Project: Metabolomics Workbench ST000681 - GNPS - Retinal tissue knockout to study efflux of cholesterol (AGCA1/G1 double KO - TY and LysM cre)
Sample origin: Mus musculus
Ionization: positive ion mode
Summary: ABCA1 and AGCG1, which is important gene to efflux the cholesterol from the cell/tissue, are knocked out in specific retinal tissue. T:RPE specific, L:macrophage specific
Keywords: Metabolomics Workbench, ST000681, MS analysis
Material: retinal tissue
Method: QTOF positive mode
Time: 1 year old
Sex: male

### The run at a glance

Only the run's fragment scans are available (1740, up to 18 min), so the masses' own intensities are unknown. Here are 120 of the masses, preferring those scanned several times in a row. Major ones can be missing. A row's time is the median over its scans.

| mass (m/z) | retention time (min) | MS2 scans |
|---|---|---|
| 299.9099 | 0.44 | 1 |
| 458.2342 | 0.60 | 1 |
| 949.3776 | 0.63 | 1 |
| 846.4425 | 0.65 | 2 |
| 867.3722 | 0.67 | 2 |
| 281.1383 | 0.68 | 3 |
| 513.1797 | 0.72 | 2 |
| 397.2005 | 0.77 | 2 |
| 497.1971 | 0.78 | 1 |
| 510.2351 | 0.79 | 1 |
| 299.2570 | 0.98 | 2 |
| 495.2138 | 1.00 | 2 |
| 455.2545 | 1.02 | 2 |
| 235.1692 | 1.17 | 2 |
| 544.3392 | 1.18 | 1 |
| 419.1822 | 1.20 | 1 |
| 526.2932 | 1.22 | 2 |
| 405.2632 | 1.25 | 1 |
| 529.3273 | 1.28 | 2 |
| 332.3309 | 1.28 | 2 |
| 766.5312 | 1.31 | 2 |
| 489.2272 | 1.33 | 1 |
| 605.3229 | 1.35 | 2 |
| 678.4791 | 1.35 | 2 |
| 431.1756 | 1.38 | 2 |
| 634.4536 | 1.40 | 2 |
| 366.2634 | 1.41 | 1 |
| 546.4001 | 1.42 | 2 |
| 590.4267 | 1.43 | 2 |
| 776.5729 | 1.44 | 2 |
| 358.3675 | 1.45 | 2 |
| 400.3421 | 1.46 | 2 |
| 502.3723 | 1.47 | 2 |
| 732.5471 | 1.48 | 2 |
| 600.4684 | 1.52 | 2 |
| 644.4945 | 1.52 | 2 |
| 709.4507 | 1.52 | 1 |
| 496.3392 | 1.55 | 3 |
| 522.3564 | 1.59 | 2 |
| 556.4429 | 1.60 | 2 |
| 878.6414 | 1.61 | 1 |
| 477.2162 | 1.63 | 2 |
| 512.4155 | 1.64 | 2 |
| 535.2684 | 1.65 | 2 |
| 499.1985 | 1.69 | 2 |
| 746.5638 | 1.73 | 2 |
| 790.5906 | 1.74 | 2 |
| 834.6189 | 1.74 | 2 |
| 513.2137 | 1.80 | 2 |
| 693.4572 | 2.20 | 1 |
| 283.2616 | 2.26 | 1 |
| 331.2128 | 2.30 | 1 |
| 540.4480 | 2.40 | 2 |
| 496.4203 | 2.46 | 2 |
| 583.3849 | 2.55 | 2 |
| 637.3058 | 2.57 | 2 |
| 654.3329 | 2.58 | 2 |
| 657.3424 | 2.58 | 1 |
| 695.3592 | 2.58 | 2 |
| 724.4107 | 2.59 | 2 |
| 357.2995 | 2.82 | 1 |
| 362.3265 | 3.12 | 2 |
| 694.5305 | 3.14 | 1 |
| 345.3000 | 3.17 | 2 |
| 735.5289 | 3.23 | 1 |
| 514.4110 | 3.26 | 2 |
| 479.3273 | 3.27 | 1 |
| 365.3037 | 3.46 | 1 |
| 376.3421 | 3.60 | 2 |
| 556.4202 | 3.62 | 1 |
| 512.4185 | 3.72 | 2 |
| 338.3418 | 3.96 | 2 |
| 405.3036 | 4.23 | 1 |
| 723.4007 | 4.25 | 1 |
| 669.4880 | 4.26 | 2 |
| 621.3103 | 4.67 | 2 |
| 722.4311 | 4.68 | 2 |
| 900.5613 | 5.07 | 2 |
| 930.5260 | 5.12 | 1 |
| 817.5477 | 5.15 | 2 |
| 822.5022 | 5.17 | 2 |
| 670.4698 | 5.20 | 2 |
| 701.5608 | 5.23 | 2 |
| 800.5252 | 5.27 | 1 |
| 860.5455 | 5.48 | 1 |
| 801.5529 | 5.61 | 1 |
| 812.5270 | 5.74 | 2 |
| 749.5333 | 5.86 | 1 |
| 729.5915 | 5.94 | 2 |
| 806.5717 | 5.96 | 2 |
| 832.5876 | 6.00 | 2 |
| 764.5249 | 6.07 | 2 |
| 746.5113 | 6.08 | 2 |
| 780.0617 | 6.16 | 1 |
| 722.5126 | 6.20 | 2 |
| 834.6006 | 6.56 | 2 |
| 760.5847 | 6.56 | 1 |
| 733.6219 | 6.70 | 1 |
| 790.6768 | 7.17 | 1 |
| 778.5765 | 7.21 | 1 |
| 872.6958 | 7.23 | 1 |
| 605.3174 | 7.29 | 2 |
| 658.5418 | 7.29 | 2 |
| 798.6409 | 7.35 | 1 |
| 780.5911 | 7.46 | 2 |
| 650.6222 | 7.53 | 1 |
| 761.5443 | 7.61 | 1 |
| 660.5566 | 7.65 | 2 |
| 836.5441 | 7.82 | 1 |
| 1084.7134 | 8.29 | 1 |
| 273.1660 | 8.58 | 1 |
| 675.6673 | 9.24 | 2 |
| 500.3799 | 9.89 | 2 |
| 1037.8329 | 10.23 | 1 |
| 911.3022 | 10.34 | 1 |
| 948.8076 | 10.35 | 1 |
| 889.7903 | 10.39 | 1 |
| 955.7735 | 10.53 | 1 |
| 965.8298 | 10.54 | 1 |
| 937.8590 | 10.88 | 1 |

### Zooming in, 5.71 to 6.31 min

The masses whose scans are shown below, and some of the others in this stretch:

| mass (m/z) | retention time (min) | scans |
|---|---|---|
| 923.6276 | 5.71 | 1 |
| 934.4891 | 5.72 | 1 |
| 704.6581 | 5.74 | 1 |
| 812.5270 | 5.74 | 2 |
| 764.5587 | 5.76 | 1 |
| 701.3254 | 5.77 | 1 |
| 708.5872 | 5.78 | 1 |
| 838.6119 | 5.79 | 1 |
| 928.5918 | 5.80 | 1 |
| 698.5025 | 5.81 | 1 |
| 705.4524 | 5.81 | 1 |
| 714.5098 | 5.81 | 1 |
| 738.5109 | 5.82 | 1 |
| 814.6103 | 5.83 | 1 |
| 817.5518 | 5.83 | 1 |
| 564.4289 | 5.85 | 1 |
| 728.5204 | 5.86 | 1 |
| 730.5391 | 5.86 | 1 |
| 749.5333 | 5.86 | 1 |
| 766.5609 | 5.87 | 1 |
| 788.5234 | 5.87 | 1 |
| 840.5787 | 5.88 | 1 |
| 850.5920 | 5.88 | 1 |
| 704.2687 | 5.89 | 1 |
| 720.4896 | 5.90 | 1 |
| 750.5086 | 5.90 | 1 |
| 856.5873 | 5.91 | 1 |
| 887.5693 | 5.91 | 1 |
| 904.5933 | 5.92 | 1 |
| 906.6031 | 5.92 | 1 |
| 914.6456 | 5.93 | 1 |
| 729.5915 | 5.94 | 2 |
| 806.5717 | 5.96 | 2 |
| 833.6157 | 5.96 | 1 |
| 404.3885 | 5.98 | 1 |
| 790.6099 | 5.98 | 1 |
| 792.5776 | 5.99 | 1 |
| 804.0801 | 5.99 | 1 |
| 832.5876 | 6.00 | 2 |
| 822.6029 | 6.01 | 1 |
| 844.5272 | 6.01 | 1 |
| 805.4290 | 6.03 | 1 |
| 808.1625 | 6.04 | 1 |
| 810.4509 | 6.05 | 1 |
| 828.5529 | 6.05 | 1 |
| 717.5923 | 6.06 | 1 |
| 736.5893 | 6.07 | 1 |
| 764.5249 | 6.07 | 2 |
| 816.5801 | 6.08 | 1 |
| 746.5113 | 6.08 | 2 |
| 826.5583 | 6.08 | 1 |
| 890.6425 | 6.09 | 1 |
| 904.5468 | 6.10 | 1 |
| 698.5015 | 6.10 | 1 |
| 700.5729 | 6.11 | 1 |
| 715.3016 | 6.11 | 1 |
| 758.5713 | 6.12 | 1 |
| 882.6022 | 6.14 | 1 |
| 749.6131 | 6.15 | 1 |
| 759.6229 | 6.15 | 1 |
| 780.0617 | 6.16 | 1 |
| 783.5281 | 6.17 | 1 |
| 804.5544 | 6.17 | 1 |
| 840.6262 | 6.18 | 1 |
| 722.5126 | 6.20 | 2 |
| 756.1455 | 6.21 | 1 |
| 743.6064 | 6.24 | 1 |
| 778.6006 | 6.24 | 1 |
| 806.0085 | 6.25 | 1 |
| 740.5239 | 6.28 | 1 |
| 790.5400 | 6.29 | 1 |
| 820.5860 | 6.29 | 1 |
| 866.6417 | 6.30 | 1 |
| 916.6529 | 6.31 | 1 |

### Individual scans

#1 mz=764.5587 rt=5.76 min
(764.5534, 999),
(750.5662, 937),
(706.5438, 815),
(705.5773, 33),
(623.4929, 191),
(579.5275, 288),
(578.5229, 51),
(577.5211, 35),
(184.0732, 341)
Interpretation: Best ion formula, uncertain: C44H79NO7P+.

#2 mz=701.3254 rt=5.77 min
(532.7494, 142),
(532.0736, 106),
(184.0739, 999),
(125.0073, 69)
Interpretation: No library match. Tentative formulas, best first: C30H53O18+, score 0.09.

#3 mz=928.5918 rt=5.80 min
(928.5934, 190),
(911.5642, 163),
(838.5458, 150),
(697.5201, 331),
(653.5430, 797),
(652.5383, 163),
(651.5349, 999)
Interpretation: [M+NH4]+ of PI 40:6, C49H83O13P (rule-based lipid annotation). Only the total of carbons and double bonds is known.
Fragment ions:
- 928.5934: precursor
- 911.5642: C49H84O13P+

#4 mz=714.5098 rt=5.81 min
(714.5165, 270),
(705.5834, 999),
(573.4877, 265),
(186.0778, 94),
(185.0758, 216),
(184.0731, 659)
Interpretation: Best ion formula, uncertain: C39H73NO8P+. Some main peaks are unassigned, so the spectrum may be mixed.

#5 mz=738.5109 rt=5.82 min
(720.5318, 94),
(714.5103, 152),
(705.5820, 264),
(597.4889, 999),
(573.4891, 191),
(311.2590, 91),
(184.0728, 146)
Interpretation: Best ion formula, uncertain: C41H73NO8P+. Likely class: Glycerophospholipids.
Fragment ions:
- 597.4889: C39H65O4+
- 573.4891: C37H65O4+
- 311.2590: C19H35O3+
- 184.0728: C5H15NO4P+

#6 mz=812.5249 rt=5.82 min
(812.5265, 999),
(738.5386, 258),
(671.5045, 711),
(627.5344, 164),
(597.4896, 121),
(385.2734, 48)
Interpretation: [M+H]+ of PE 42:10, C47H74NO8P (rule-based lipid annotation).
Fragment ions:
- 812.5265: precursor
- 671.5045: C45H67O4+
- 627.5344: C41H71O4+

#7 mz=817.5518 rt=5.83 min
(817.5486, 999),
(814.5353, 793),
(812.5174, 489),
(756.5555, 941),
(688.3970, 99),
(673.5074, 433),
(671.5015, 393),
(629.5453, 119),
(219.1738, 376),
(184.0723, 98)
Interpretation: Best ion formula, uncertain: C46H78N2O8P+. Another ion of the same compound would help confirm this.
Fragment ions:
- 817.5486: precursor
- 688.3970: C38H59NO8P+
- 219.1738: C15H23O+
- 184.0723: C5H15NO4P+

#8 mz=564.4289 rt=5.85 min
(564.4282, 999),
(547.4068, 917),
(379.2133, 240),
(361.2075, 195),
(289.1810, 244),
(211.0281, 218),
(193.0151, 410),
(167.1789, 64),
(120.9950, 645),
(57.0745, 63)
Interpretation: C30H62NO6S+; most likely C30H58O6S as [M+NH4]+. No structure assigned.

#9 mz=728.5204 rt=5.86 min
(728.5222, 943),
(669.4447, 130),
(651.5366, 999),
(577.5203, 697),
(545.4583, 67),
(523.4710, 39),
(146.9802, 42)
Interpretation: C40H75NO8P+; most likely C40H74NO8P as [M+H]+. No structure assigned. This scan alone may not settle the call.
Fragment ions:
- 728.5222: precursor
- 669.4447: C37H66O8P+
- 577.5203: C37H69O4+

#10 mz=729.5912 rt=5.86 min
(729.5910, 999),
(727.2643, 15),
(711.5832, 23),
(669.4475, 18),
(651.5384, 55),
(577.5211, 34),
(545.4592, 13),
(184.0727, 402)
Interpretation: [M+H]+ of SM 36:2;O2, C41H81N2O6P (rule-based lipid annotation). Sum composition; the individual chains are not resolved.
Fragment ions:
- 729.5910: precursor
- 711.5832: C41H80N2O5P+
- 184.0727: C5H15NO4P+

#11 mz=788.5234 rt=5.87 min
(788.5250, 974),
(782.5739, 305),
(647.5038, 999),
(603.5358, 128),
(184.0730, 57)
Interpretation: The ion is C45H75NO8P+. Likely class: Glycerophospholipids.
Fragment ions:
- 788.5250: precursor
- 647.5038: C43H67O4+
- 603.5358: C39H71O4+
- 184.0730: C5H15NO4P+

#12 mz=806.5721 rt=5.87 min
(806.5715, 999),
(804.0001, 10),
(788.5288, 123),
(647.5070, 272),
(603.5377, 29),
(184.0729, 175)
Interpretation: PC 38:6, C46H80NO8P, [M+H]+; phosphatidylcholine by its class-specific fragments.
Fragment ions:
- 806.5715: precursor
- 184.0729: C5H15NO4P+

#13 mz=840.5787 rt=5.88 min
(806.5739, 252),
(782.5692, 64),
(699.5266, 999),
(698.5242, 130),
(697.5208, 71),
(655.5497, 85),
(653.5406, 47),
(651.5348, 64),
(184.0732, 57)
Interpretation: Best ion formula, uncertain: C46H83NO10P+. This scan alone may not settle the call.

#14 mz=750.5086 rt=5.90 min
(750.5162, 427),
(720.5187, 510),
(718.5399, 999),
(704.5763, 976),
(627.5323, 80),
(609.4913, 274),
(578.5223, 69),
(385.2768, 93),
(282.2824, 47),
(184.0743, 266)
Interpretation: Best ion formula, uncertain: C42H73NO8P+. Some main peaks are unassigned, so the spectrum may be mixed.

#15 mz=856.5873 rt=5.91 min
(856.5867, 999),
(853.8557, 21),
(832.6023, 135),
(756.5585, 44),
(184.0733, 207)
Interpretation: C50H83NO8P+; most likely C50H82NO8P as [M+H]+. No structure assigned. Likely class: Glycerophospholipids.
Fragment ions:
- 856.5867: precursor
- 756.5585: C49H74NO5+
- 184.0733: C5H15NO4P+

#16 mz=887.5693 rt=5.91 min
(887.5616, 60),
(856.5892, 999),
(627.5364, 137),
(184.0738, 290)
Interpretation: Best ion formula, uncertain: C47H84O13P+. This scan alone may not settle the call.

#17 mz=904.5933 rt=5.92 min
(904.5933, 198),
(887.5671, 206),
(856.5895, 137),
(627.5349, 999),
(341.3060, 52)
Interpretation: C47H87NO13P+; most likely C47H83O13P as [M+NH4]+. No structure assigned.
Fragment ions:
- 904.5933: precursor
- 887.5671: C47H84O13P+
- 627.5349: C41H71O4+
- 341.3060: C21H41O3+

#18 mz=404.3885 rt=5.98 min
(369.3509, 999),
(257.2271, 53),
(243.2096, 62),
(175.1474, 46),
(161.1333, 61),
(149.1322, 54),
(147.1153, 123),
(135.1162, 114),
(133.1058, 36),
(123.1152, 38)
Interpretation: The ion is C27H50NO+. Likely class: Steroids and steroid derivatives.
Fragment ions:
- 369.3509: C27H45+
- 175.1474: C13H19+
- 161.1333: C12H17+
- 149.1322: C11H17+
- 135.1162: C10H15+

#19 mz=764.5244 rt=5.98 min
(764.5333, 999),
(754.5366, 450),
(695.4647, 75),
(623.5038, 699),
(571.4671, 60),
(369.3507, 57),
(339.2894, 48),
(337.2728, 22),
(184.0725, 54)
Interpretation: The ion is best explained as C43H75NO8P+.
Fragment ions:
- 695.4647: C39H68O8P+
- 623.5038: C41H67O4+
- 369.3507: C27H45+
- 339.2894: C21H39O3+
- 184.0725: C5H15NO4P+

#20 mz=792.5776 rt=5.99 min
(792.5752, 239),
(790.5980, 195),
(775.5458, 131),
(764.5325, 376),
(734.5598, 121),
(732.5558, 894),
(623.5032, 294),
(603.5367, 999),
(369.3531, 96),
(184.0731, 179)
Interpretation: The ion is C42H83NO10P+.
Fragment ions:
- 792.5752: precursor
- 775.5458: C42H80O10P+
- 732.5558: C40H79NO8P+
- 603.5367: C39H71O4+
- 369.3531: C27H45+
- 184.0731: C5H15NO4P+

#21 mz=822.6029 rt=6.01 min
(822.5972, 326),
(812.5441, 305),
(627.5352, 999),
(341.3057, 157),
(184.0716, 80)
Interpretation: Best ion formula, uncertain: C47H85NO8P+. This scan alone may not settle the call.
Fragment ions:
- 822.5972: precursor
- 627.5352: C41H71O4+
- 341.3057: C21H41O3+

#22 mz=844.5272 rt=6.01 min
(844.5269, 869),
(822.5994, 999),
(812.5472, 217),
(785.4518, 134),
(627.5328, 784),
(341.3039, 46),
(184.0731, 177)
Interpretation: Comes out with scan 12, and the two masses fit one molecule, C46H80NO8P, as [M+H]+ there and [M+K]+ here. The ion is then C46H80KNO8P+.

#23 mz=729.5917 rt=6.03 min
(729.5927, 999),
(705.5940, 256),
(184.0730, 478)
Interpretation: Fragments are those of a sphingomyelin. Mass fits SM 36:2;O2, C41H81N2O6P, as [M+H]+.
Fragment ions:
- 729.5927: precursor
- 184.0730: C5H15NO4P+

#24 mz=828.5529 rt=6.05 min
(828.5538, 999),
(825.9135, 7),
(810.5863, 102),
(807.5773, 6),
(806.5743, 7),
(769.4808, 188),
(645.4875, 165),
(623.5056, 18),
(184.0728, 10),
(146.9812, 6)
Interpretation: C46H80NNaO8P+; most likely C46H80NO8P as [M+Na]+. No structure assigned. Likely class: Glycerophospholipids.
Fragment ions:
- 828.5538: precursor
- 769.4808: C43H71NaO8P+

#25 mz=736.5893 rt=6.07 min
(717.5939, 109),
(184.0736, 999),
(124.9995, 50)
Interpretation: A weak lead: PC O-32:0;O, C40H82NO8P, [M+H]+.
Fragment ions:
- 184.0736: C5H15NO4P+
- 124.9995: C2H6O4P+

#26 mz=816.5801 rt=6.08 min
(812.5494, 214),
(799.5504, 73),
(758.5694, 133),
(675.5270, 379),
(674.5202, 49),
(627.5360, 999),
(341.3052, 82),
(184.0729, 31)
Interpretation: Best ion formula, uncertain: C44H83NO10P+. Likely class: Glycerophospholipids.
Fragment ions:
- 799.5504: C44H80O10P+
- 758.5694: C42H81NO8P+
- 627.5360: C41H71O4+
- 341.3052: C21H41O3+

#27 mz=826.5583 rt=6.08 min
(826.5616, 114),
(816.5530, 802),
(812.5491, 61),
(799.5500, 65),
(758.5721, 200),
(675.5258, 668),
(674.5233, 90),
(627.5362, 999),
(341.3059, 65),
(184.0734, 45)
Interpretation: Best ion formula, uncertain: C43H82NNaO10P+. Another ion of the same compound would help confirm this.
Fragment ions:
- 826.5616: precursor
- 799.5500: C42H81NaO10P+
- 675.5258: C36H77NaO7P+
- 627.5362: C41H71O4+
- 341.3059: C21H41O3+

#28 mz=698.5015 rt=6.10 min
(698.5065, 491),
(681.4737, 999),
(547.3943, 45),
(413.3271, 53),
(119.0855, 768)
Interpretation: Best ion formula, uncertain: C42H68NO7+.
Fragment ions:
- 698.5065: precursor
- 681.4737: C42H65O7+
- 413.3271: C24H45O5+
- 119.0855: C9H11+
Structure candidates for C42H64O7 [M+NH4]+, most likely first:
- CCCCCCCCCCCCCCCCCC(=O)OCC(O)C1OC(c2ccc(C)c(C)c2)OC2COC(c3ccc(C)c(C)c3)OC21, p=0.33
- something else, p=0.67

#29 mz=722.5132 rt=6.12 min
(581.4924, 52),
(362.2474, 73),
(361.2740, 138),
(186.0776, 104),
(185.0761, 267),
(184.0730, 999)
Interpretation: The ion is C41H73NO7P+. Likely class: Glycerophospholipids.
Fragment ions:
- 581.4924: C39H65O3+
- 361.2740: C23H37O3+
- 184.0730: C5H15NO4P+

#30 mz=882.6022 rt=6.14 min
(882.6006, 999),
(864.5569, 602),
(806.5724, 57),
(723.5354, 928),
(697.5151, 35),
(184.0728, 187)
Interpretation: C52H85NO8P+; most likely C52H84NO8P as [M+H]+. No structure assigned.
Fragment ions:
- 882.6006: precursor
- 806.5724: C46H81NO8P+
- 184.0728: C5H15NO4P+

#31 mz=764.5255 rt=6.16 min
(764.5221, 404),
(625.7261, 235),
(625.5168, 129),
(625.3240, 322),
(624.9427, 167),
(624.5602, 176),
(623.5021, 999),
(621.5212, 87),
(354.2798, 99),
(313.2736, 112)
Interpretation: Fragments are those of a phosphatidylethanolamine. Mass fits PE 38:6, C43H74NO8P, as [M+H]+.
Fragment ions:
- 764.5221: precursor
- 625.5168: C41H69O4+
- 623.5021: C41H67O4+
- 621.5212: C42H69O3+
- 354.2798: C24H36NO+
- 313.2736: C19H37O3+

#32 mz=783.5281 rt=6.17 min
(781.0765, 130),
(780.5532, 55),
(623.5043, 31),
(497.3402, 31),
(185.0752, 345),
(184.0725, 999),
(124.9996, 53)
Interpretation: Likely the lipid PC 34:6;O (C42H72NO9P, [M+NH4]+).
Fragment ions:
- 184.0725: C5H15NO4P+
- 124.9996: C2H6O4P+

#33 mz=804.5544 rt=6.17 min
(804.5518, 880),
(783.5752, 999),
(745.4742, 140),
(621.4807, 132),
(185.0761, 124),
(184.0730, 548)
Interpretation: The ion is C44H80NNaO8P+. This scan alone may not settle the call.

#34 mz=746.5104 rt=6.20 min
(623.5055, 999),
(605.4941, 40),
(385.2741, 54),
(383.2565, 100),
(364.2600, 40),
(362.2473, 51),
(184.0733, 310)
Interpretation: Likely the lipid PE 38:6 (C43H74NO8P, [M+H-H2O]+).
Fragment ions:
- 623.5055: C41H67O4+
- 385.2741: C25H37O3+
- 184.0733: C5H15NO4P+

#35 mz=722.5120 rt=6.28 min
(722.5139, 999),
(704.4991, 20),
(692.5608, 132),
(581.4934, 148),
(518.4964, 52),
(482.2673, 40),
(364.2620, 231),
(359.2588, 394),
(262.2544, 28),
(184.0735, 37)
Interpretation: The ion is C41H73NO7P+. Likely class: Glycerophospholipids.
Fragment ions:
- 722.5139: precursor
- 704.4991: C41H71NO6P+
- 581.4934: C39H65O3+
- 482.2673: C25H41NO6P+
- 359.2588: C23H35O3+
- 184.0735: C5H15NO4P+

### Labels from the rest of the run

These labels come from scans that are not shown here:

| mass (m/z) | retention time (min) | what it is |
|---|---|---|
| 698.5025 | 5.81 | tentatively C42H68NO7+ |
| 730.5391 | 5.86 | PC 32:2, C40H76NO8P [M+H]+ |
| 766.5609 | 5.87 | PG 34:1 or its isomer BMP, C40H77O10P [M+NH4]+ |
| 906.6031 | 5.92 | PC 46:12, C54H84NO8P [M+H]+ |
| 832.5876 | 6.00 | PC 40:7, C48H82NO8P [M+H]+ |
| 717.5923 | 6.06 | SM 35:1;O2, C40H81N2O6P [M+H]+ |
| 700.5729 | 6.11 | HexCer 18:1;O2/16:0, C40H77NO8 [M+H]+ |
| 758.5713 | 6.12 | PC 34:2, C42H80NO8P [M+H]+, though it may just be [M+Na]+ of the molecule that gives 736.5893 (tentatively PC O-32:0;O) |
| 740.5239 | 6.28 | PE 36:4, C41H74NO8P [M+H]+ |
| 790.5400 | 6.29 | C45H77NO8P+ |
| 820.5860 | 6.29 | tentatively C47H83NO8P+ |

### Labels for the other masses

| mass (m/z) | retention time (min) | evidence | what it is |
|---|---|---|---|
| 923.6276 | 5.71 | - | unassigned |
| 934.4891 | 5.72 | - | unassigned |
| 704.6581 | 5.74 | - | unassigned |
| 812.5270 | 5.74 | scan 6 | PE 42:10, C47H74NO8P [M+H]+ |
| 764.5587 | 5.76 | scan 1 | tentatively C44H79NO7P+ |
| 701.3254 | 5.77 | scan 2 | unassigned |
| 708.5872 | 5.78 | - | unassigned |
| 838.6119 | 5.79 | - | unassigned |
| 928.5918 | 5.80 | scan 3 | PI 40:6, C49H83O13P [M+NH4]+ |
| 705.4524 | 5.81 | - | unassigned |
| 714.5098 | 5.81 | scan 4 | tentatively C39H73NO8P+ (the spectrum may be mixed) |
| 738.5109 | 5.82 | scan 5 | tentatively C41H73NO8P+ |
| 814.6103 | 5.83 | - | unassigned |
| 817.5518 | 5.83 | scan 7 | tentatively C46H78N2O8P+ |
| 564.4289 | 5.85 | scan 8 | probably C30H58O6S [M+NH4]+ |
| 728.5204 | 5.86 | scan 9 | probably C40H74NO8P [M+H]+ |
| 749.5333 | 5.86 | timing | probably [M+H]+ of the molecule that gives 766.5609 (PG 34:1 or its isomer BMP) |
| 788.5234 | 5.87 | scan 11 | C45H75NO8P+ |
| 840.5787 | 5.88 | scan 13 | tentatively C46H83NO10P+ |
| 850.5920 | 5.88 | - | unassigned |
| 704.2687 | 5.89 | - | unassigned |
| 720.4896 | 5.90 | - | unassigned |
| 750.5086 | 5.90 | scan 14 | tentatively C42H73NO8P+ (the spectrum may be mixed) |
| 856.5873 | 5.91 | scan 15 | probably C50H82NO8P [M+H]+ |
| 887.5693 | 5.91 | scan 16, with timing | probably [M+H]+ of the molecule that gives 904.5933 (C47H83O13P) |
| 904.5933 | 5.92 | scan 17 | probably C47H83O13P [M+NH4]+ |
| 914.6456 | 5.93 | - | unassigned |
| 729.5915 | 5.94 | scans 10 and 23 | SM 36:2;O2, C41H81N2O6P [M+H]+ |
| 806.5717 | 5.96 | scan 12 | PC 38:6, C46H80NO8P [M+H]+ |
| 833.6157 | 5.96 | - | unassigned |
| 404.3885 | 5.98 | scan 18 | C27H50NO+ |
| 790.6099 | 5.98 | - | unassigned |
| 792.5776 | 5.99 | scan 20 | C42H83NO10P+ |
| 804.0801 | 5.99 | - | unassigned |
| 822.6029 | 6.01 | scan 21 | tentatively C47H85NO8P+ |
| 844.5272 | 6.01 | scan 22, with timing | probably [M+K]+ of the molecule that gives 806.5717 (PC 38:6) |
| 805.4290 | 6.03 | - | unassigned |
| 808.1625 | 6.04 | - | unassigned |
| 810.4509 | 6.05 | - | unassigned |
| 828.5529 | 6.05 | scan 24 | probably C46H80NO8P [M+Na]+ |
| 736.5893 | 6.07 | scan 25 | tentatively PC O-32:0;O, C40H82NO8P [M+H]+ |
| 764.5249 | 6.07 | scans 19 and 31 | PE 38:6, C43H74NO8P [M+H]+ |
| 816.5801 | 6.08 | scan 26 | tentatively C44H83NO10P+ |
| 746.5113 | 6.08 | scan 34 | likely PE 38:6, C43H74NO8P [M+H-H2O]+ |
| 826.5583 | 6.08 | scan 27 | tentatively C43H82NNaO10P+ |
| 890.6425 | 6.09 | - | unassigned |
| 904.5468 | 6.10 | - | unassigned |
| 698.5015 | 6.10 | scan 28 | tentatively C42H68NO7+ |
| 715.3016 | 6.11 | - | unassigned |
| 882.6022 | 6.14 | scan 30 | probably C52H84NO8P [M+H]+ |
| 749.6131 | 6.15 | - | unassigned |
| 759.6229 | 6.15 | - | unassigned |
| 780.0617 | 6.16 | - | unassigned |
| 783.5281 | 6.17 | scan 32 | likely PC 34:6;O, C42H72NO9P [M+NH4]+ |
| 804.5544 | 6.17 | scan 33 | probably C44H80NNaO8P+ |
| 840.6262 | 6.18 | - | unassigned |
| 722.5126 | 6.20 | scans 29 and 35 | C41H73NO7P+ |
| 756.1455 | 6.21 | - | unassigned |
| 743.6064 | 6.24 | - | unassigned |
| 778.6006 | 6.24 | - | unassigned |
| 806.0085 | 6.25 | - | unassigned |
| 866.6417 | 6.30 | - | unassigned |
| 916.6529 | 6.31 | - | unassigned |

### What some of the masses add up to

- At 5.87 min, 2 masses probably come from one molecule, PG 34:1 or its isomer BMP (C40H77O10P): 766.5609 [M+NH4]+ and 749.5333 [M+H]+.
- At 5.92 min, 2 masses probably come from one molecule, C47H83O13P: 904.5933 [M+NH4]+ and 887.5693 [M+H]+.
- At 5.96 min, 2 masses probably come from one molecule, PC 38:6 (C46H80NO8P): 806.5717 [M+H]+ and 844.5272 [M+K]+.